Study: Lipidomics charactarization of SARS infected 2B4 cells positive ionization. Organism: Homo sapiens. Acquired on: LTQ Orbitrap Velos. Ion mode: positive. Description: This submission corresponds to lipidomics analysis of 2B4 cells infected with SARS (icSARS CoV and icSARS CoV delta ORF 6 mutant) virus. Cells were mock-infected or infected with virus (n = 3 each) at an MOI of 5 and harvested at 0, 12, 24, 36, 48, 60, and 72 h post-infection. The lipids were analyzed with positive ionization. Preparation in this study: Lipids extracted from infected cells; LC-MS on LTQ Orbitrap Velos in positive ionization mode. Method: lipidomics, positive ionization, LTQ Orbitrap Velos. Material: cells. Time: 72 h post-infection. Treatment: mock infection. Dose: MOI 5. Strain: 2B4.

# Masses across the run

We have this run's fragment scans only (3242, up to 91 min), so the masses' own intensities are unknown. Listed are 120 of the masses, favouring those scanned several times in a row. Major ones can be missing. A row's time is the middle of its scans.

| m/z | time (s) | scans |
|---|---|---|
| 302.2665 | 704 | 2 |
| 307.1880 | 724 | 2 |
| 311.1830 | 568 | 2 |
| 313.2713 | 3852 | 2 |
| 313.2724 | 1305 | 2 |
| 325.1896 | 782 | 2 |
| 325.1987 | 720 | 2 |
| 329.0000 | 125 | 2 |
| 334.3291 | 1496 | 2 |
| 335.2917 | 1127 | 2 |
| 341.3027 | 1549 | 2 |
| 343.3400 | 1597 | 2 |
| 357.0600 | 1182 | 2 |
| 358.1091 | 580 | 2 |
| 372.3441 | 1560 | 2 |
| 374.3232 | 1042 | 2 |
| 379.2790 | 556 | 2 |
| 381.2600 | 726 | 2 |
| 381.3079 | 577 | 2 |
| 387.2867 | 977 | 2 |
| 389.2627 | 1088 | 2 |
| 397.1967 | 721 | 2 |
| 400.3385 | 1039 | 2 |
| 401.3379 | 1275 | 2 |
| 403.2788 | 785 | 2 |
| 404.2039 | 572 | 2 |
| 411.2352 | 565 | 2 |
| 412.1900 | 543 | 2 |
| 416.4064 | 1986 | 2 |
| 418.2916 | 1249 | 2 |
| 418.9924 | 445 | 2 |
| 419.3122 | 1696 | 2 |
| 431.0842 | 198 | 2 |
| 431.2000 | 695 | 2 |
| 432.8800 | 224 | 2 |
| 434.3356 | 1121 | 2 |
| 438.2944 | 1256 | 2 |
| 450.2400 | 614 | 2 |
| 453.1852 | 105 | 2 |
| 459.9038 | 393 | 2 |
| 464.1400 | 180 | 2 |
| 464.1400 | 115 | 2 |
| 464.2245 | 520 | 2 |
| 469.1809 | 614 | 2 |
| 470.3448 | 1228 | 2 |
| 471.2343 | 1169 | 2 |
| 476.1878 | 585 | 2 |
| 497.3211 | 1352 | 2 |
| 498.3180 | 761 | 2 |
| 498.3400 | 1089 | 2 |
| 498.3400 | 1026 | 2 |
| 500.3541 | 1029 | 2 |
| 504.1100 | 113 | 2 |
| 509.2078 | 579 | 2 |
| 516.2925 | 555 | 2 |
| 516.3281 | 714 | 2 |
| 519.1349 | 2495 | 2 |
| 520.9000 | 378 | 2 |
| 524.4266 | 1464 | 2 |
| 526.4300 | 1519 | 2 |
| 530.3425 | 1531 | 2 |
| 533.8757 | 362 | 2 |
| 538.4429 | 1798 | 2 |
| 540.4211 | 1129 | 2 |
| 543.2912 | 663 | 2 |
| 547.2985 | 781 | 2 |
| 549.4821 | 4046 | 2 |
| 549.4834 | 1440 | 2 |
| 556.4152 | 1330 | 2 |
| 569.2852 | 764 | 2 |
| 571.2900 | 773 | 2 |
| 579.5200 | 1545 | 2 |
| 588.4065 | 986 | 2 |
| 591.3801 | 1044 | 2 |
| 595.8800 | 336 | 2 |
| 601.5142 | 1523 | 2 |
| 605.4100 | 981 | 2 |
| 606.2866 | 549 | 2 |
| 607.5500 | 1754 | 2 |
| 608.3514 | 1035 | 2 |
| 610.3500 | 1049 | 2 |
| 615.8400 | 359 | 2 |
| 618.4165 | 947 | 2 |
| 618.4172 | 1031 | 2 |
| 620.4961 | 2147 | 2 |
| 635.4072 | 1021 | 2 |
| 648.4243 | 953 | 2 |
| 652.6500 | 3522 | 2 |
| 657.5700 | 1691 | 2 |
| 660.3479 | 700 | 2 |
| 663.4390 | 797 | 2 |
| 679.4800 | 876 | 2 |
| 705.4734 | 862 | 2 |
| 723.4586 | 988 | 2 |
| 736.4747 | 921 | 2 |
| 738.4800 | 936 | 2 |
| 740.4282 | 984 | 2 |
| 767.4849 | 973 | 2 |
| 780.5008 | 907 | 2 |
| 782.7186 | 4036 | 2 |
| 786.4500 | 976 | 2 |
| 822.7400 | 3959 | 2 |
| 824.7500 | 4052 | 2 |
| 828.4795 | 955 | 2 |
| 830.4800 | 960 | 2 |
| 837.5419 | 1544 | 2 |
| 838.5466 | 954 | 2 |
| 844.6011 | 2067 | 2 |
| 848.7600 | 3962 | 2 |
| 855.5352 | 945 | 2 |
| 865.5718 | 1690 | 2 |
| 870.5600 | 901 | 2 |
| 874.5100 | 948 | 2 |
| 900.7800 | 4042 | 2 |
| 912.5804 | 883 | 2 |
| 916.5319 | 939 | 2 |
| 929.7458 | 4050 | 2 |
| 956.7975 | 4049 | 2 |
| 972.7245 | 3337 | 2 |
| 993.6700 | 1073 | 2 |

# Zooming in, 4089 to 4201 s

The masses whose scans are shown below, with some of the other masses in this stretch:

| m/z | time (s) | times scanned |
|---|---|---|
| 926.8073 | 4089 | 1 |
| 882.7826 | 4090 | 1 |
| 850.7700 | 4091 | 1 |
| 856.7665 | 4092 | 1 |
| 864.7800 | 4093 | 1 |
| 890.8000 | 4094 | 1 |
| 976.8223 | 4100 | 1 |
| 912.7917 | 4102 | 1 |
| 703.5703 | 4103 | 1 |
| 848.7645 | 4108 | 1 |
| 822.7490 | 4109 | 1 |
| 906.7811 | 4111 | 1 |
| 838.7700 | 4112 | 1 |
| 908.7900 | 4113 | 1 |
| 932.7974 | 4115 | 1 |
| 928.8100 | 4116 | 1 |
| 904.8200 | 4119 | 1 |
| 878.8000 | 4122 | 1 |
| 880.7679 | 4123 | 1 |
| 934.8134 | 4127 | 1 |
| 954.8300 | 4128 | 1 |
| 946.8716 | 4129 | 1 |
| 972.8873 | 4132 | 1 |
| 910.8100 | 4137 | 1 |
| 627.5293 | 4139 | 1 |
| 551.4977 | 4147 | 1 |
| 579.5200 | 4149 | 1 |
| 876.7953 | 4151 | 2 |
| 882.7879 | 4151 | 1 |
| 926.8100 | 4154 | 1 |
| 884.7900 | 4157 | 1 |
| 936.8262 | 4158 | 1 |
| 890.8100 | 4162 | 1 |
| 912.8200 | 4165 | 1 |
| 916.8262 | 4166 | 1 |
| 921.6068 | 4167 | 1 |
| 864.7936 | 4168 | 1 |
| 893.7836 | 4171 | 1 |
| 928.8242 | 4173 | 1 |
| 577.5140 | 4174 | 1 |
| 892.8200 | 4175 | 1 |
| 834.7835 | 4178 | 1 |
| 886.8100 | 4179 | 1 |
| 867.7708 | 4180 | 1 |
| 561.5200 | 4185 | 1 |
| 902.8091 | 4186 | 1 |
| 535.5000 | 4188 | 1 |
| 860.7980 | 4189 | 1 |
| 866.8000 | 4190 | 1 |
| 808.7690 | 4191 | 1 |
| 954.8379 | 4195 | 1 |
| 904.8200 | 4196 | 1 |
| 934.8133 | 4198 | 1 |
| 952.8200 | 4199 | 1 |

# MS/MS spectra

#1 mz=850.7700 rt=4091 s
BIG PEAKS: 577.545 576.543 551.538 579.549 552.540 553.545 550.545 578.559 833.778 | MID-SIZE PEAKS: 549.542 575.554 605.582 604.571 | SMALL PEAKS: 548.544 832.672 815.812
Ion formula probably C53H102NO6+. The selected precursor is its M+2 isotope peak.

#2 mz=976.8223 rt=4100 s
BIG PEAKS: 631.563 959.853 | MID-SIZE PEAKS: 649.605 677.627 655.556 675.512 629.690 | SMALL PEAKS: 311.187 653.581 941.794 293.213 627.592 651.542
Ion C63H110NO6+, likely [M+NH4]+ of C63H106O6; structure open. (p = 1.00). Class: Glycerolipids.
Peak formulas, by exact mass:
  m/z 629.690 C45H89+
  m/z 631.563 C41H75O4+
  m/z 649.605 C42H81O4+

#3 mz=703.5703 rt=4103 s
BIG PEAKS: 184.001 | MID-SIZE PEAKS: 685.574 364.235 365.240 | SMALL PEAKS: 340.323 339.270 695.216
Ranked ion formulas (unconfirmed): C39H80N2O6P+ 0.23.

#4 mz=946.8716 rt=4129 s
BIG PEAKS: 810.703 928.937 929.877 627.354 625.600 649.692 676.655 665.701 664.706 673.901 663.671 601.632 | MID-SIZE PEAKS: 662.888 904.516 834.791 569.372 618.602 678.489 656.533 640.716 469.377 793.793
Ion formula probably C60H116NO6+.

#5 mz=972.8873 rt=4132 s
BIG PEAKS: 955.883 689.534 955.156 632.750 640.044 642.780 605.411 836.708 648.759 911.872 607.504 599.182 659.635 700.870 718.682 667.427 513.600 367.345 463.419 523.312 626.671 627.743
Composition C62H118NO6+; not identified further.

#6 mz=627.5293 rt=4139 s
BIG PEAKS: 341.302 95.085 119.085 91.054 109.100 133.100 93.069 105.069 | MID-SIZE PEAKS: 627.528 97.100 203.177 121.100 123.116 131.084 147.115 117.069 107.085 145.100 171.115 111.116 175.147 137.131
Ion C41H71O4+, likely [M+H-H2O]+ of C41H72O5; structure open. (p = 0.95). Class: Glycerolipids.
Peak formulas, by exact mass:
  m/z 91.054 C7H7+
  m/z 93.069 C7H9+
  m/z 95.085 C7H11+
  m/z 97.100 C7H13+
  m/z 105.069 C8H9+
  m/z 107.085 C8H11+
  m/z 109.100 C8H13+
  m/z 111.116 C8H15+
  m/z 117.069 C9H9+
  m/z 119.085 C9H11+
  m/z 121.100 C9H13+
  m/z 123.116 C9H15+
  m/z 131.084 C10H11+
  m/z 133.100 C10H13+
  m/z 137.131 C10H17+
  m/z 145.100 C11H13+
  m/z 147.115 C11H15+
  m/z 171.115 C13H15+
  m/z 175.147 C13H19+
  m/z 203.177 C15H23+
  m/z 341.302 C21H41O3+
  m/z 627.528 C41H71O4+ precursor

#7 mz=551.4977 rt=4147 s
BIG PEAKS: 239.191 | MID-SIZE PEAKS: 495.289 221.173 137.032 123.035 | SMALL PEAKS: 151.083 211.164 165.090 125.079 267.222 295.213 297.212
Ion formula probably C35H67O4+. This scan alone may not settle the call.

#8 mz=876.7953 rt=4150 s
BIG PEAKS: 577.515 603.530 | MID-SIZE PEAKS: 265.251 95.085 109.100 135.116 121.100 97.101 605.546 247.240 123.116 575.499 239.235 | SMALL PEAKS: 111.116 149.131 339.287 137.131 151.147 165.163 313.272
[M+NH4]+ of TG 52:2, C55H102O6 (rule-based lipid annotation).
Peak formulas, by exact mass:
  m/z 95.085 C7H11+
  m/z 97.101 C7H13+
  m/z 109.100 C8H13+
  m/z 111.116 C8H15+
  m/z 121.100 C9H13+
  m/z 123.116 C9H15+
  m/z 135.116 C10H15+
  m/z 239.235 C16H31O+
  m/z 247.240 C18H31+
  m/z 265.251 C18H33O+
  m/z 575.499 C37H67O4+
  m/z 577.515 C37H69O4+
  m/z 603.530 C39H71O4+
  m/z 605.546 C39H73O4+

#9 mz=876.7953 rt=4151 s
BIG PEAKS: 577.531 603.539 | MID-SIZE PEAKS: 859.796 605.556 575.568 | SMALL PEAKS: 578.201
Composition C55H106NO6+; not identified further. This scan alone may not settle the call.

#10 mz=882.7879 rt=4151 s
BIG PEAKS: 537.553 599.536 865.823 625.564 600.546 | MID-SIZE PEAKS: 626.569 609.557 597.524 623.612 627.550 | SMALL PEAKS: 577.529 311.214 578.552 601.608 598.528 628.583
Ion formula probably C57H104NO5+. This scan alone may not settle the call.

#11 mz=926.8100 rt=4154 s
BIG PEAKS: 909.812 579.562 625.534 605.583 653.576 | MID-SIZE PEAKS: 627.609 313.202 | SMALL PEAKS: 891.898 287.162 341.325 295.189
Ion formula probably C59H108NO6+. This scan alone may not settle the call. (p = 0.84).
Peak formulas, by exact mass:
  m/z 605.583 C40H77O3+
  m/z 625.534 C38H73O6+
  m/z 909.812 C59H107NO5+•

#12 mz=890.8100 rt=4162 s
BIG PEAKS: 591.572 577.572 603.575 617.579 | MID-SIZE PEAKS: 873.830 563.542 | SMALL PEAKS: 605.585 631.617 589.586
Ion formula probably C56H108NO6+. This scan alone may not settle the call.

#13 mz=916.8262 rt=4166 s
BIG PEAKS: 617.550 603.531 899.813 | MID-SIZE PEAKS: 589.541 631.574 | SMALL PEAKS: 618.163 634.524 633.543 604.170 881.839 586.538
triacylglycerol; TG 55:3; C58H106O6; [M+NH4]+.
Peak formulas, by exact mass:
  m/z 589.541 C38H71NO3+•
  m/z 603.531 C39H71O4+
  m/z 617.550 C40H73O4+

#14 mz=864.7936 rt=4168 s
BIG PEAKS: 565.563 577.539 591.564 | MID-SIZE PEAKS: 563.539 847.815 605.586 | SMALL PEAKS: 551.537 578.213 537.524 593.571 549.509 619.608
Ion formula probably C54H106NO6+. (p = 0.77).
Peak formulas, by exact mass:
  m/z 551.537 C36H71O3+
  m/z 563.539 C37H71O3+
  m/z 591.564 C39H75O3+
  m/z 605.586 C40H77O3+

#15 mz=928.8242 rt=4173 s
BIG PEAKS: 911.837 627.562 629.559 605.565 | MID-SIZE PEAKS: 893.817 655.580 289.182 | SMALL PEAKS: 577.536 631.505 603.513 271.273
Ion formula probably C59H110NO6+.

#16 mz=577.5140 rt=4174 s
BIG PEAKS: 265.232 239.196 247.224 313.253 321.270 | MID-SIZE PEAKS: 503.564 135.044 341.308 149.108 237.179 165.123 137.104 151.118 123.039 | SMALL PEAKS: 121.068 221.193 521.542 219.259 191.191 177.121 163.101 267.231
Ion formula probably C37H69O4+. This scan alone may not settle the call.

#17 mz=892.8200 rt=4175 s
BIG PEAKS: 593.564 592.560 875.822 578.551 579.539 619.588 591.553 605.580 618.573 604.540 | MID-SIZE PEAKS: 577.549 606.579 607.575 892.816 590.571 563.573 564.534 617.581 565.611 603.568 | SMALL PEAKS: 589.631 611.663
Ion formula probably C56H110NO6+. This scan alone may not settle the call. (p = 0.61).
Peak formulas, by exact mass:
  m/z 563.573 C38H75O2+
  m/z 564.534 C36H70NO3+
  m/z 577.549 C38H73O3+
  m/z 592.560 C38H74NO3+
  m/z 603.568 C40H75O3+
  m/z 604.540 C39H72O4+•
  m/z 605.580 C40H77O3+
  m/z 606.579 C39H76NO3+
  m/z 617.581 C41H77O3+
  m/z 892.816 C56H110NO6+ precursor

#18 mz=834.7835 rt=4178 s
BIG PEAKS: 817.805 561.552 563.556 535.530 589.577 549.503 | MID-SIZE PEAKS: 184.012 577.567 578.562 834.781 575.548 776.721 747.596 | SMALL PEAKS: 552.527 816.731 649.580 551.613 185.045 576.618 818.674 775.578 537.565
Ion formula probably C53H104NO5+.

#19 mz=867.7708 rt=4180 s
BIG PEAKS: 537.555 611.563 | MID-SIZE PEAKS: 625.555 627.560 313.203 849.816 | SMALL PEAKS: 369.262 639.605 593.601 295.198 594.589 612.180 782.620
Ion formula probably C57H103O5+. This scan alone may not settle the call. (p = 0.81).
Peak formulas, by exact mass:
  m/z 537.555 C36H73O2+
  m/z 625.555 C42H73O3+

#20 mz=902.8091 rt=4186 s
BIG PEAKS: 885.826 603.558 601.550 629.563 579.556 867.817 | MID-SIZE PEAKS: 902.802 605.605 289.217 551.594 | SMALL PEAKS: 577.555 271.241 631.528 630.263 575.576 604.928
Composition C57H108NO6+; not identified further. This scan alone may not settle the call.

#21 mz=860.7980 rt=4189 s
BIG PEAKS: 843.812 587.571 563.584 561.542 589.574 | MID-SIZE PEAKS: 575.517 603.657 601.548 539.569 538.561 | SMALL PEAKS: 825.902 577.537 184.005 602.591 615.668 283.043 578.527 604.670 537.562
Ion formula probably C55H106NO5+. This scan alone may not settle the call.

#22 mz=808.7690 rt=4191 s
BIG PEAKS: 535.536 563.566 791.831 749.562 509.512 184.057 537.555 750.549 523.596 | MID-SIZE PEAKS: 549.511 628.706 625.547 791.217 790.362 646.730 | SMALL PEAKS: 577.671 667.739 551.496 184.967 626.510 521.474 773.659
Ion formula probably C51H102NO5+.

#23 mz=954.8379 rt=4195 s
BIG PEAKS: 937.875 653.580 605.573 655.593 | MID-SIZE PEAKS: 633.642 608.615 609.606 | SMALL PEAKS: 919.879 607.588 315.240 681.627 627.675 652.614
Ion formula probably C61H112NO6+.

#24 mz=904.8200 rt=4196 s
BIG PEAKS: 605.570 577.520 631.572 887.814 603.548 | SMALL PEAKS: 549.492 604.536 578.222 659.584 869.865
Ion formula probably C57H110NO6+. This scan alone may not settle the call. (p = 0.71).
Peak formulas, by exact mass:
  m/z 603.548 C36H75O6+

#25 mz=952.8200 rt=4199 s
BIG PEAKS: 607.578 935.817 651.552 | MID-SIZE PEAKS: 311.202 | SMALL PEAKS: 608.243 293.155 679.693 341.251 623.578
Ion formula probably C61H110NO6+.
Peak formulas, by exact mass:
  m/z 607.578 C43H75O+
  m/z 651.552 C40H75O6+

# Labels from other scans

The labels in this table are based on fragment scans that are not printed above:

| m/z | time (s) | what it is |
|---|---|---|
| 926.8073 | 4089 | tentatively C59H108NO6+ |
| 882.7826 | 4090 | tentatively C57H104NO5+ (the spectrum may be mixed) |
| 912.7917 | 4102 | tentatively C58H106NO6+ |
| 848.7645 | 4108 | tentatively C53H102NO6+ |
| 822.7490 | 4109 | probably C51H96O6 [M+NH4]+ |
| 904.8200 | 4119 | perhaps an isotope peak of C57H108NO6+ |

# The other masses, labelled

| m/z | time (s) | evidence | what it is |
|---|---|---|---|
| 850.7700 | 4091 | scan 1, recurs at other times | perhaps an isotope peak of C53H102NO6+ (perhaps background, or a peak's tail) |
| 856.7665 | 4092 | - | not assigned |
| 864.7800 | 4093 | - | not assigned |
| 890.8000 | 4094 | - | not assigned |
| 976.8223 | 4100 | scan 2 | probably C63H106O6 [M+NH4]+ |
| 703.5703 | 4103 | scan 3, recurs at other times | not assigned (perhaps background, or a peak's tail) |
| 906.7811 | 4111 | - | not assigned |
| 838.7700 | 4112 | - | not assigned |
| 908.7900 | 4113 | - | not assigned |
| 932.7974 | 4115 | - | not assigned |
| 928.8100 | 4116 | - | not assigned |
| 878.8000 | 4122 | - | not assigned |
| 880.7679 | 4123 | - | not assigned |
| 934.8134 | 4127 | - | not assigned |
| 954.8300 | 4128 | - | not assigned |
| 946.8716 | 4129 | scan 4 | tentatively C60H116NO6+ |
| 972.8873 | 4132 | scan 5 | probably C62H118NO6+ |
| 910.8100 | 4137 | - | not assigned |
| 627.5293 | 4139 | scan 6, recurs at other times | probably C41H72O5 [M+H-H2O]+ (perhaps background, or a peak's tail) |
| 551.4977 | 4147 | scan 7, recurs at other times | tentatively C35H67O4+ (perhaps background, or a peak's tail) |
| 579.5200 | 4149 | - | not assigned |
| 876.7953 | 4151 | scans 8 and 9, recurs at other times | TG 52:2, C55H102O6 [M+NH4]+ (perhaps background, or a peak's tail) |
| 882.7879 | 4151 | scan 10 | tentatively C57H104NO5+ |
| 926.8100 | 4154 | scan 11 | tentatively C59H108NO6+ |
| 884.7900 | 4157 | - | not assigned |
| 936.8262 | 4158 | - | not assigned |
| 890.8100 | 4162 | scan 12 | tentatively C56H108NO6+ |
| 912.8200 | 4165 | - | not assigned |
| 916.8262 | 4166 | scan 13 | TG 55:3, C58H106O6 [M+NH4]+ |
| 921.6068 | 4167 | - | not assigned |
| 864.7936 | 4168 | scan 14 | tentatively C54H106NO6+ |
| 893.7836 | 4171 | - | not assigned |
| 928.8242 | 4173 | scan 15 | tentatively C59H110NO6+ |
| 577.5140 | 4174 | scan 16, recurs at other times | tentatively C37H69O4+ (perhaps background, or a peak's tail) |
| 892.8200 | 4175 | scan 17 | tentatively C56H110NO6+ |
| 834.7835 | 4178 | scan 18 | tentatively C53H104NO5+ |
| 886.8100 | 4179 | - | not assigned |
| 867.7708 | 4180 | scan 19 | tentatively C57H103O5+ |
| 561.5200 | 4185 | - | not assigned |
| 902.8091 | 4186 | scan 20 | probably C57H108NO6+ |
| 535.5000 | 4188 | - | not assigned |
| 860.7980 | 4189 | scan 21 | tentatively C55H106NO5+ |
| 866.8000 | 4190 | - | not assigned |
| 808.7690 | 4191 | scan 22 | tentatively C51H102NO5+ |
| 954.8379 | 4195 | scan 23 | tentatively C61H112NO6+ |
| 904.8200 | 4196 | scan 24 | tentatively C57H110NO6+ |
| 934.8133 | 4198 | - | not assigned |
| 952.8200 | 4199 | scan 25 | tentatively C61H110NO6+ |